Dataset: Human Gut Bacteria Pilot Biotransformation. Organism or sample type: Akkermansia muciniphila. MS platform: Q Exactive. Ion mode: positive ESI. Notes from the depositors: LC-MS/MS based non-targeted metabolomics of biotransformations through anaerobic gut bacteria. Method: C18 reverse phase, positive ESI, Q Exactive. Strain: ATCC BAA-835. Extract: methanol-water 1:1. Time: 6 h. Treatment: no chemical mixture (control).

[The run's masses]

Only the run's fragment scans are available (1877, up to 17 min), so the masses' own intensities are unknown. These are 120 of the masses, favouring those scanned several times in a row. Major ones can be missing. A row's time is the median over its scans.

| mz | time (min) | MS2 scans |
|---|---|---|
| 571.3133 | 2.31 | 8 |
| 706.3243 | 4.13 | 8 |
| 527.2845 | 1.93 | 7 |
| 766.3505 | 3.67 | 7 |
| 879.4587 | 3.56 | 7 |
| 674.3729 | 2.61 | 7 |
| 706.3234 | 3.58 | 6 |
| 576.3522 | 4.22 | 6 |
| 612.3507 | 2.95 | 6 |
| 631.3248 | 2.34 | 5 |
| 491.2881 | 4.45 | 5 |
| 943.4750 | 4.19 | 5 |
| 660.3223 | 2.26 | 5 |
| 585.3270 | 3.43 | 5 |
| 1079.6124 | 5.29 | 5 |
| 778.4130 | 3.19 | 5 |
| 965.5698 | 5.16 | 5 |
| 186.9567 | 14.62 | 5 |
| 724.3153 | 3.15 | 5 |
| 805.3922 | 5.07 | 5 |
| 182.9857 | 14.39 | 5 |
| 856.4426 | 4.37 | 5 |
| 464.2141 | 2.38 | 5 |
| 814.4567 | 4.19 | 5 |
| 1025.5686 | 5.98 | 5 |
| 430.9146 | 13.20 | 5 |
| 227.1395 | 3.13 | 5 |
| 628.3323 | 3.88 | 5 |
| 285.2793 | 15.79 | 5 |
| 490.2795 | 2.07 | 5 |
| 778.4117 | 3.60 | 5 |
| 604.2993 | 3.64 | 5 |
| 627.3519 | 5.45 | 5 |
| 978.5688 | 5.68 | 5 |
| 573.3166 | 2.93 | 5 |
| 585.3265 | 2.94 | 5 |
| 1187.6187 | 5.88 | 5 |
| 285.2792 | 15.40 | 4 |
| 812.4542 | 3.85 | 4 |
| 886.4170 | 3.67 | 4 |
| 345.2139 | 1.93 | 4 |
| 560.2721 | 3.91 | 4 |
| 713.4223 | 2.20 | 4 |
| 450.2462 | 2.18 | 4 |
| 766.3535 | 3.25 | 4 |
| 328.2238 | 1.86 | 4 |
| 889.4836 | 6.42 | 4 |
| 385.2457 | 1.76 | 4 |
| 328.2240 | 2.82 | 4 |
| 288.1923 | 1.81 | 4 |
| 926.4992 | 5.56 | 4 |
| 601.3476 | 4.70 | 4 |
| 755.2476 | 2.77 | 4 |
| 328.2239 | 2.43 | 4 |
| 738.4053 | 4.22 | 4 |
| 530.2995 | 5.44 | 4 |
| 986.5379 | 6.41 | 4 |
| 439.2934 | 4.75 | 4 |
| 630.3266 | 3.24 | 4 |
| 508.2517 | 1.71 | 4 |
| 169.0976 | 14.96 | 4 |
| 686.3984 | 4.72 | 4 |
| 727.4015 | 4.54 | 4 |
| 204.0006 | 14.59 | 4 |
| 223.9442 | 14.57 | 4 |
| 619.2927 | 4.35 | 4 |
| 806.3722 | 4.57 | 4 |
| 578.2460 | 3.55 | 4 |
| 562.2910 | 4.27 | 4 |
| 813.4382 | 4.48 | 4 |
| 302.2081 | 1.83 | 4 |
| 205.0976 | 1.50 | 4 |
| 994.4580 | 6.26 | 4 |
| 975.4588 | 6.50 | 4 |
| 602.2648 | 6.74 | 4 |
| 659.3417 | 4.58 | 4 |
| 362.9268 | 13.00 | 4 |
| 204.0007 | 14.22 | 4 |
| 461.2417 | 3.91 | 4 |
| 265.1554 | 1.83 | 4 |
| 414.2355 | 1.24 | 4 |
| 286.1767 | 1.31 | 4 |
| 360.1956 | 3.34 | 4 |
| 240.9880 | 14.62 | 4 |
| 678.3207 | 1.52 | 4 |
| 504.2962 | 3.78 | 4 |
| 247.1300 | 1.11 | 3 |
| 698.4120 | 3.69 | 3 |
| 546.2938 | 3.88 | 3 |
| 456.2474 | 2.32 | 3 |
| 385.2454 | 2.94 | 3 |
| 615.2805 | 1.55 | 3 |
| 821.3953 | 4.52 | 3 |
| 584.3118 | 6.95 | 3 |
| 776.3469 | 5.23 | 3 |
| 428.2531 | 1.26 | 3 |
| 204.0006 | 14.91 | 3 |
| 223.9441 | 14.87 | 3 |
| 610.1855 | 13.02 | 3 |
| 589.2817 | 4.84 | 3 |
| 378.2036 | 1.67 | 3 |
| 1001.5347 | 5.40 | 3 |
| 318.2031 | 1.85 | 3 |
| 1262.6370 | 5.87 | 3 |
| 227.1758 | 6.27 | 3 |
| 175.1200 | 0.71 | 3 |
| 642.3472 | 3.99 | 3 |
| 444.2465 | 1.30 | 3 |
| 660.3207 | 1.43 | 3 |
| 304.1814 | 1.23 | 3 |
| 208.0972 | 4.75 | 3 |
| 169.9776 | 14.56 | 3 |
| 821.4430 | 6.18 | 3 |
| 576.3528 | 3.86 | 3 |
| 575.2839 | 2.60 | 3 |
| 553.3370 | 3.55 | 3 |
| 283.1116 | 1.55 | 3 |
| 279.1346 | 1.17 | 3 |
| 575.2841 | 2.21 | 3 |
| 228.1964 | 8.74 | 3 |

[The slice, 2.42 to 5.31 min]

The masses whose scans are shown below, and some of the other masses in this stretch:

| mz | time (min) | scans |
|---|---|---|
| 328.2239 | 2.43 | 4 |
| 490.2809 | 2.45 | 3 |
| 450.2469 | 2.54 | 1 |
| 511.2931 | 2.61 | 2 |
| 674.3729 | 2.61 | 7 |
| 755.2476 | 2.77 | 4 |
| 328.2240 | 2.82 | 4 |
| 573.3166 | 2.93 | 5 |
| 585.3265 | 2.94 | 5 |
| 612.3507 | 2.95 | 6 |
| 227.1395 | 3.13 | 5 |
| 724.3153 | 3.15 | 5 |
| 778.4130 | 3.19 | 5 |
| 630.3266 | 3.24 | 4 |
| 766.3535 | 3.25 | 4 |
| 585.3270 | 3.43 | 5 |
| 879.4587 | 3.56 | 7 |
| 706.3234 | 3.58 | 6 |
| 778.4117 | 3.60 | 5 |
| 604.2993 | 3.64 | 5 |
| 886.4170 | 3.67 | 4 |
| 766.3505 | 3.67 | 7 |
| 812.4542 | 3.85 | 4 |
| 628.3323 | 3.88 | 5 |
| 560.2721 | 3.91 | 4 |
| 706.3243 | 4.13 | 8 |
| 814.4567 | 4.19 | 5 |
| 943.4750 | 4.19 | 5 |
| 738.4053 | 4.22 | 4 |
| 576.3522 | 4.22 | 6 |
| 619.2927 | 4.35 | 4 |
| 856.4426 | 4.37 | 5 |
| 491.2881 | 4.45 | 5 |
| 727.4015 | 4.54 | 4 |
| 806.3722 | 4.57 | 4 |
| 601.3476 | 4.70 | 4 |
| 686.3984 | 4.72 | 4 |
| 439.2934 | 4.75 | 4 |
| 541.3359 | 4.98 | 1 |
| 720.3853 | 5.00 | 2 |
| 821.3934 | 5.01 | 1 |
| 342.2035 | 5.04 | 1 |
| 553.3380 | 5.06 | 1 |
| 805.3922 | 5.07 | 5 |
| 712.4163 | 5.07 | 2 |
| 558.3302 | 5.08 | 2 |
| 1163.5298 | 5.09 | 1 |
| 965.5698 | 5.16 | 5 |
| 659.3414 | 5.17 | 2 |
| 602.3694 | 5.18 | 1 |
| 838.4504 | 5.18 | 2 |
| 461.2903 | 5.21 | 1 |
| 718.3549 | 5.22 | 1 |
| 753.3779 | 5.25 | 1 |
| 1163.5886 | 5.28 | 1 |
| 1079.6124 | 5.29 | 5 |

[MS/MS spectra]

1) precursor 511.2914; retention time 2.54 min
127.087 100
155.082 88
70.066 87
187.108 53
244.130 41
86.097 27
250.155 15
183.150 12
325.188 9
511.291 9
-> Small ions: 155.082 C7H11N2O2+, 127.087 C6H11N2O+. No confident formula. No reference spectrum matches.

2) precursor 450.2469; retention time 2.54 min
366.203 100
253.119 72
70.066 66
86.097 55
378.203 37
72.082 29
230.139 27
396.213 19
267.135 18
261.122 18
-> Tentative composition C20H32N7O5+. This ion alone may not settle the call. Confidence 0.51.
Fragment ions:
m/z 396.213 C17H28N6O5+•
m/z 366.203 C18H28N3O5+ (C2H4N4 lost)
m/z 267.135 C13H19N2O4+ (C7H13N5O lost)
m/z 261.122 C12H15N5O2+•
m/z 253.119 C12H17N2O4+ (C8H15N5O lost)
m/z 230.139 C11H20NO4+
m/z 86.097 C5H12N+
m/z 72.082 C4H10N+
m/z 70.066 C4H8N+

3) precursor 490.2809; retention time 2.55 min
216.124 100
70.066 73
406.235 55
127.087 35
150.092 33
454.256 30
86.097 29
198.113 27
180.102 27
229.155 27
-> Small ions: 150.092 C9H12NO+, 127.087 C6H11N2O+, 86.097 C5H12N+. Often a marker: 86.097 (leucine or isoleucine immonium); isomers are possible. No confident formula. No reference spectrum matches.

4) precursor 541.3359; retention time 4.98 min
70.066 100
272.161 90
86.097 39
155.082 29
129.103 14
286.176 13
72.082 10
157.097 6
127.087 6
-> Tentative composition C25H45N6O7+. The call may need more than this one scan. Confidence 0.63.
Fragment ions:
m/z 286.176 C13H24N3O4+
m/z 272.161 C12H22N3O4+
m/z 157.097 C7H13N2O2+
m/z 155.082 C7H11N2O2+
m/z 129.103 C6H13N2O+
m/z 127.087 C6H11N2O+
m/z 86.097 C5H12N+
m/z 72.082 C4H10N+
m/z 70.066 C4H8N+

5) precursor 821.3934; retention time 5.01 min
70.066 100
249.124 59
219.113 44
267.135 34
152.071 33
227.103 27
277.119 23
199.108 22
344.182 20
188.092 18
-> Small ions: 152.071 C8H10NO2+. No confident formula. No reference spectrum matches.

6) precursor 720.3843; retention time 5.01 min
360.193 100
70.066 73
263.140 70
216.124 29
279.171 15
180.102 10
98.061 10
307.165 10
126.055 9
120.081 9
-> Small ions: 126.055 C6H8NO2+, 120.081 C8H10N+, 98.061 C5H8NO+. No confident formula. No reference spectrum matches.

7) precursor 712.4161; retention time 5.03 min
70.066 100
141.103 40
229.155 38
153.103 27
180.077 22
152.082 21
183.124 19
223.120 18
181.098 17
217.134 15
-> Small ions: 153.103 C8H13N2O+, 152.082 C7H10N3O+, 141.103 C7H13N2O+. No confident formula. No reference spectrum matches.

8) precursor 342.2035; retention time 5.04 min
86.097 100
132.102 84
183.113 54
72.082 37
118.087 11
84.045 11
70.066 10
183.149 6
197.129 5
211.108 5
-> C16H28N3O5+; most likely C16H27N3O5 as [M+H]+. No structure assigned. Confidence 0.83.
Structure candidates for C16H27N3O5 [M+H]+, most likely first:
CC(C)CC(NC(=O)C(NC(=O)C1CCC(=O)N1)C(C)C)C(=O)O (in silico), p=9%
CCC(C)C(NC(=O)C(NC(=O)C1CCC(=O)N1)C(C)C)C(=O)O (in silico), p=4%
other, p=87%
Fragment ions:
m/z 211.108 C10H15N2O3+ (C6H13NO2 lost)
m/z 197.129 C10H17N2O2+ (C6H11NO3 lost)
m/z 183.113 C9H15N2O2+ (C7H13NO3 lost)
m/z 132.102 C6H14NO2+
m/z 118.087 C5H12NO2+
m/z 86.097 C5H12N+
m/z 84.045 C4H6NO+
m/z 72.082 C4H10N+
m/z 70.066 C4H8N+

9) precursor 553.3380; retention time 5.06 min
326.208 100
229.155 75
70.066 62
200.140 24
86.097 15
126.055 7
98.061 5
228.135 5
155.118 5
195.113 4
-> [M+H]+ of C26H44N6O7; a weak lead is CCC(C)C(NC(=O)C(N)CC(N)=O)C(=O)N1CCCC1C(=O)N1CCCC1C(=O)NC(CC(C)C)C(=O)O or something close to it. Confidence 0.52. Likely class: Polypeptides. This scan alone may not settle the call.
Structure candidates for C26H44N6O7 [M+H]+, most likely first:
CCC(C)C(NC(=O)C(N)CC(N)=O)C(=O)N1CCCC1C(=O)N1CCCC1C(=O)NC(CC(C)C)C(=O)O, p=28%
CCC(C)C(NC(=O)C1CCCN1C(=O)C1CCCN1C(=O)C(NC(=O)C(N)CC(N)=O)C(C)CC)C(=O)O (in silico), p=8%
other, p=64%
Fragment ions:
m/z 326.208 C16H28N3O4+
m/z 229.155 C11H21N2O3+
m/z 228.135 C10H18N3O3+
m/z 200.140 C9H18N3O2+
m/z 195.113 C10H15N2O2+
m/z 155.118 C8H15N2O+
m/z 126.055 C6H8NO2+
m/z 98.061 C5H8NO+
m/z 86.097 C5H12N+
m/z 70.066 C4H8N+

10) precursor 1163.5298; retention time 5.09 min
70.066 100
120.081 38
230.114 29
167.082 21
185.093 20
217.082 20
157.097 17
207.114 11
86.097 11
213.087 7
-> Small ions: 167.082 C8H11N2O2+, 157.097 C7H13N2O2+, 120.081 C8H10N+. Often a marker: 120.081 (phenylalanine immonium); isomers are possible. No confident formula. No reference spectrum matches.

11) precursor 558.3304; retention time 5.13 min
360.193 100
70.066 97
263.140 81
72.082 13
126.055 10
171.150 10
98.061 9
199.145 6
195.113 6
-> [M+H]+ of C29H43N5O6; probably CC(C)C(N)C(=O)NC(C(=O)N1CCCC1C(=O)N1CCCC1C(=O)NC(Cc1ccccc1)C(=O)O)C(C)C or a near isomer. Confidence 0.77.
Fragment ions:
m/z 360.193 C19H26N3O4+ (C10H18N2O2 lost)
m/z 263.140 C14H19N2O3+
m/z 199.145 C10H19N2O2+
m/z 195.113 C10H15N2O2+
m/z 171.150 C9H19N2O+
m/z 126.055 C6H8NO2+
m/z 98.061 C5H8NO+
m/z 72.082 C4H10N+
m/z 70.066 C4H8N+

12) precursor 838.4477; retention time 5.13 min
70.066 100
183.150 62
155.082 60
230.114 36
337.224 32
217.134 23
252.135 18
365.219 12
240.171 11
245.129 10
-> [M+H]+ of C41H59N9O10; a weak lead is CCC(C)C(NC(=O)C1CCCN1C(=O)CNC(=O)C1CCCN1C(=O)C(Cc1ccccc1)NC(=O)C1CCCN1)C(=O)N1CCCC1C(=O)NC(CC(N)=O)C(=O)O or something close to it. Confidence 0.51. Likely class: Peptidomimetics.
Structure candidates for C41H59N9O10 [M+H]+, most likely first:
CCC(C)C(NC(=O)C1CCCN1C(=O)CNC(=O)C1CCCN1C(=O)C(Cc1ccccc1)NC(=O)C1CCCN1)C(=O)N1CCCC1C(=O)NC(CC(N)=O)C(=O)O, p=42%
CC(C)CC(NC(=O)C1CCCN1C(=O)CNC(=O)C1CCCN1C(=O)C(Cc1ccccc1)NC(=O)C1CCCN1)C(=O)N1CCCC1C(=O)NC(CC(N)=O)C(=O)O (in silico), p=3%
other, p=55%
Fragment ions:
m/z 252.135 C12H18N3O3+
m/z 245.129 C14H17N2O2+
m/z 240.171 C12H22N3O2+
m/z 230.114 C9H16N3O4+
m/z 217.134 C13H17N2O+
m/z 183.150 C10H19N2O+
m/z 155.082 C7H11N2O2+
m/z 70.066 C4H8N+

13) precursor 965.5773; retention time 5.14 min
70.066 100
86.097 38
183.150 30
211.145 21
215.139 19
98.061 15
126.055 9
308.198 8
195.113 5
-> Small ions: 126.055 C6H8NO2+, 98.061 C5H8NO+, 86.097 C5H12N+. Often a marker: 86.097 (leucine or isoleucine immonium); isomers are possible. No confident formula. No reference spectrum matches.

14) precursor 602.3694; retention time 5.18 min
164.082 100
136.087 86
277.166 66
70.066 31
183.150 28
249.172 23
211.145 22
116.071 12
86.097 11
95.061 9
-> Small ions: 136.087 C7H10N3+, 116.071 C5H10NO2+, 95.061 C5H7N2+, 86.097 C5H12N+. No confident formula. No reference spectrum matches.

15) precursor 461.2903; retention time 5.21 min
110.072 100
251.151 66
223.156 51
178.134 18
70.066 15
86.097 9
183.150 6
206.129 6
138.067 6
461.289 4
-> Small ions: 138.067 C6H8N3O+, 110.072 C5H8N3+. Often a marker: 110.072 (histidine immonium); isomers are possible. No confident formula. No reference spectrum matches.

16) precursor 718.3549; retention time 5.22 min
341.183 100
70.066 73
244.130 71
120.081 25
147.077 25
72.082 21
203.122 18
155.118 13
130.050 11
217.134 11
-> Small ions: 155.118 C8H15N2O+, 147.077 C5H11N2O3+, 130.050 C5H8NO3+, 120.081 C8H10N+. Often a marker: 120.081 (phenylalanine immonium); isomers are possible. No confident formula. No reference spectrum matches.

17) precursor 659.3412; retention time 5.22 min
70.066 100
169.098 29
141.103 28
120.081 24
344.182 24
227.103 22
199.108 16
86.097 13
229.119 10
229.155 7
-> Tentative composition C32H47N6O9+. Confidence 0.59.
Fragment ions:
m/z 344.182 C15H26N3O6+
m/z 229.155 C11H21N2O3+
m/z 229.119 C10H17N2O4+
m/z 227.103 C10H15N2O4+
m/z 199.108 C9H15N2O3+
m/z 169.098 C8H13N2O2+
m/z 141.103 C7H13N2O+
m/z 120.081 C8H10N+
m/z 86.097 C5H12N+
m/z 70.066 C4H8N+

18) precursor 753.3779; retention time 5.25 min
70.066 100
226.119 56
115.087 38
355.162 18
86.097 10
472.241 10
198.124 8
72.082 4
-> C33H53N8O12+; most likely C33H52N8O12 as [M+H]+. No structure assigned. Confidence 0.78.
Structure candidates for C33H52N8O12 [M+H]+, most likely first:
CC(C)CC(NC(=O)CNC(=O)C1CCC(=O)N1)C(=O)N1CCCC1C(=O)NC(CCC(N)=O)C(=O)NC(CCC(=O)O)C(=O)NC(C(=O)O)C(C)C (in silico), p=6%
CCC(C)C(NC(=O)CNC(=O)C1CCC(=O)N1)C(=O)N1CCCC1C(=O)NC(CCC(N)=O)C(=O)NC(CCC(=O)O)C(=O)NC(C(=O)O)C(C)C (in silico), p=4%
other, p=90%
Fragment ions:
m/z 226.119 C10H16N3O3+
m/z 198.124 C9H16N3O2+
m/z 115.087 C5H11N2O+
m/z 86.097 C5H12N+
m/z 72.082 C4H10N+
m/z 70.066 C4H8N+

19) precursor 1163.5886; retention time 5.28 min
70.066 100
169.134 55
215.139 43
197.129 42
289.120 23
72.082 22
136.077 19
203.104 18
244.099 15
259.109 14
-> Small ions: 169.134 C9H17N2O+. No confident formula. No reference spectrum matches.

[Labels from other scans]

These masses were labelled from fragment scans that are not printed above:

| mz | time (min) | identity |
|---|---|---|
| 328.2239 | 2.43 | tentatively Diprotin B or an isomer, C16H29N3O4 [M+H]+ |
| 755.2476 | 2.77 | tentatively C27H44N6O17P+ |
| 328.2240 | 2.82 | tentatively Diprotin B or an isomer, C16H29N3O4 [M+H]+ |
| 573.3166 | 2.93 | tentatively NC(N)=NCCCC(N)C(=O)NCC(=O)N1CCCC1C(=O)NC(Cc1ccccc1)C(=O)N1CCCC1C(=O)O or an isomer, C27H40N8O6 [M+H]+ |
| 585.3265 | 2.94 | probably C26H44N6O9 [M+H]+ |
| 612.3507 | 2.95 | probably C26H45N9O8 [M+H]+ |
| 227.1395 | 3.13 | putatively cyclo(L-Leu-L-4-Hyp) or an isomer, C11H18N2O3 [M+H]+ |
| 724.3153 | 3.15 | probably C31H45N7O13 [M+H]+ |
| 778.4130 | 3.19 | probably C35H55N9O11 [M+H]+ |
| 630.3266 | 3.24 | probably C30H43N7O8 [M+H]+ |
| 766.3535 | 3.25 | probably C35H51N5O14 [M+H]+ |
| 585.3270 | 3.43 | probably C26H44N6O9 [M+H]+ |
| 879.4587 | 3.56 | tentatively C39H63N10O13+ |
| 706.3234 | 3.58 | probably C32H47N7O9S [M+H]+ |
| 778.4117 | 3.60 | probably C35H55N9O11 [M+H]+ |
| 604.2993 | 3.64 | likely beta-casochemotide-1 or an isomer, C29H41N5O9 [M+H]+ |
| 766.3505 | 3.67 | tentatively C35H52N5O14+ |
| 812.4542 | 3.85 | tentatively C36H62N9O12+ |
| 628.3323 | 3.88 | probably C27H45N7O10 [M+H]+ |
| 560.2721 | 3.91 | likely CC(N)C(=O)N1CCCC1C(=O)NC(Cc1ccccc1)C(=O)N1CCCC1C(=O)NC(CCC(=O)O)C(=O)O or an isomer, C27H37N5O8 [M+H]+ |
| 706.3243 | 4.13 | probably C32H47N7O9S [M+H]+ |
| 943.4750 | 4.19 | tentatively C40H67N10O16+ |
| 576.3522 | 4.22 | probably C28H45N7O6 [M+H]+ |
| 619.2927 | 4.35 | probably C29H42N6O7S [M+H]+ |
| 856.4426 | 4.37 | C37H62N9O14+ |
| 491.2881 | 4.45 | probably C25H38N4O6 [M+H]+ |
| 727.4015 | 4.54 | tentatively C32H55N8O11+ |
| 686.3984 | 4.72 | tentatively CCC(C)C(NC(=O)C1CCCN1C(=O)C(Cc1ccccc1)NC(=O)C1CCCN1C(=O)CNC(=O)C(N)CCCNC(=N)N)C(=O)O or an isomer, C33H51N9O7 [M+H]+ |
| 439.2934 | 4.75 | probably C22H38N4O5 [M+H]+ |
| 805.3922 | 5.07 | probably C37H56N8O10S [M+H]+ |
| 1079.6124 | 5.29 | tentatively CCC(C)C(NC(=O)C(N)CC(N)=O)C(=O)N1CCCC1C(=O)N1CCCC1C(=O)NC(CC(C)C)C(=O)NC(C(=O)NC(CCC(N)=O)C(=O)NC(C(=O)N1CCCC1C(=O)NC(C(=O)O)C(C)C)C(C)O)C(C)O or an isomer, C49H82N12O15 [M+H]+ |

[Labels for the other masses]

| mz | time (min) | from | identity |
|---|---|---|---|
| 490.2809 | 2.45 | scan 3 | unknown |
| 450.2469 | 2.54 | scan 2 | tentatively C20H32N7O5+ |
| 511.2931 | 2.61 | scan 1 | unknown |
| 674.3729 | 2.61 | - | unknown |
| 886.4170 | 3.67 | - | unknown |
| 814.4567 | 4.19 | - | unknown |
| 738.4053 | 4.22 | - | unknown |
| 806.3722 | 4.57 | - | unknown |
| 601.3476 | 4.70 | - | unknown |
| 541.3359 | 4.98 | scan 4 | tentatively C25H45N6O7+ |
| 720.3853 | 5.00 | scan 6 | unknown |
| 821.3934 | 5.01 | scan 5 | unknown |
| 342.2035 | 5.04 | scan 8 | probably C16H27N3O5 [M+H]+ |
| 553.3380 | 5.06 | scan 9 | tentatively CCC(C)C(NC(=O)C(N)CC(N)=O)C(=O)N1CCCC1C(=O)N1CCCC1C(=O)NC(CC(C)C)C(=O)O or an isomer, C26H44N6O7 [M+H]+ |
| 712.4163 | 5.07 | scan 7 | unknown |
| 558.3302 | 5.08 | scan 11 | likely CC(C)C(N)C(=O)NC(C(=O)N1CCCC1C(=O)N1CCCC1C(=O)NC(Cc1ccccc1)C(=O)O)C(C)C or an isomer, C29H43N5O6 [M+H]+ |
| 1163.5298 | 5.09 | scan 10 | unknown |
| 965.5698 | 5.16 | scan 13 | unknown |
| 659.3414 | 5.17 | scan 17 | tentatively C32H47N6O9+ |
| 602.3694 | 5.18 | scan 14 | unknown |
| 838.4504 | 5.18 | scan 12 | tentatively CCC(C)C(NC(=O)C1CCCN1C(=O)CNC(=O)C1CCCN1C(=O)C(Cc1ccccc1)NC(=O)C1CCCN1)C(=O)N1CCCC1C(=O)NC(CC(N)=O)C(=O)O or an isomer, C41H59N9O10 [M+H]+ |
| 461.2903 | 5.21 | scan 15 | unknown |
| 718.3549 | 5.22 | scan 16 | unknown |
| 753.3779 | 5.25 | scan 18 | probably C33H52N8O12 [M+H]+ |
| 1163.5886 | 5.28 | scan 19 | unknown |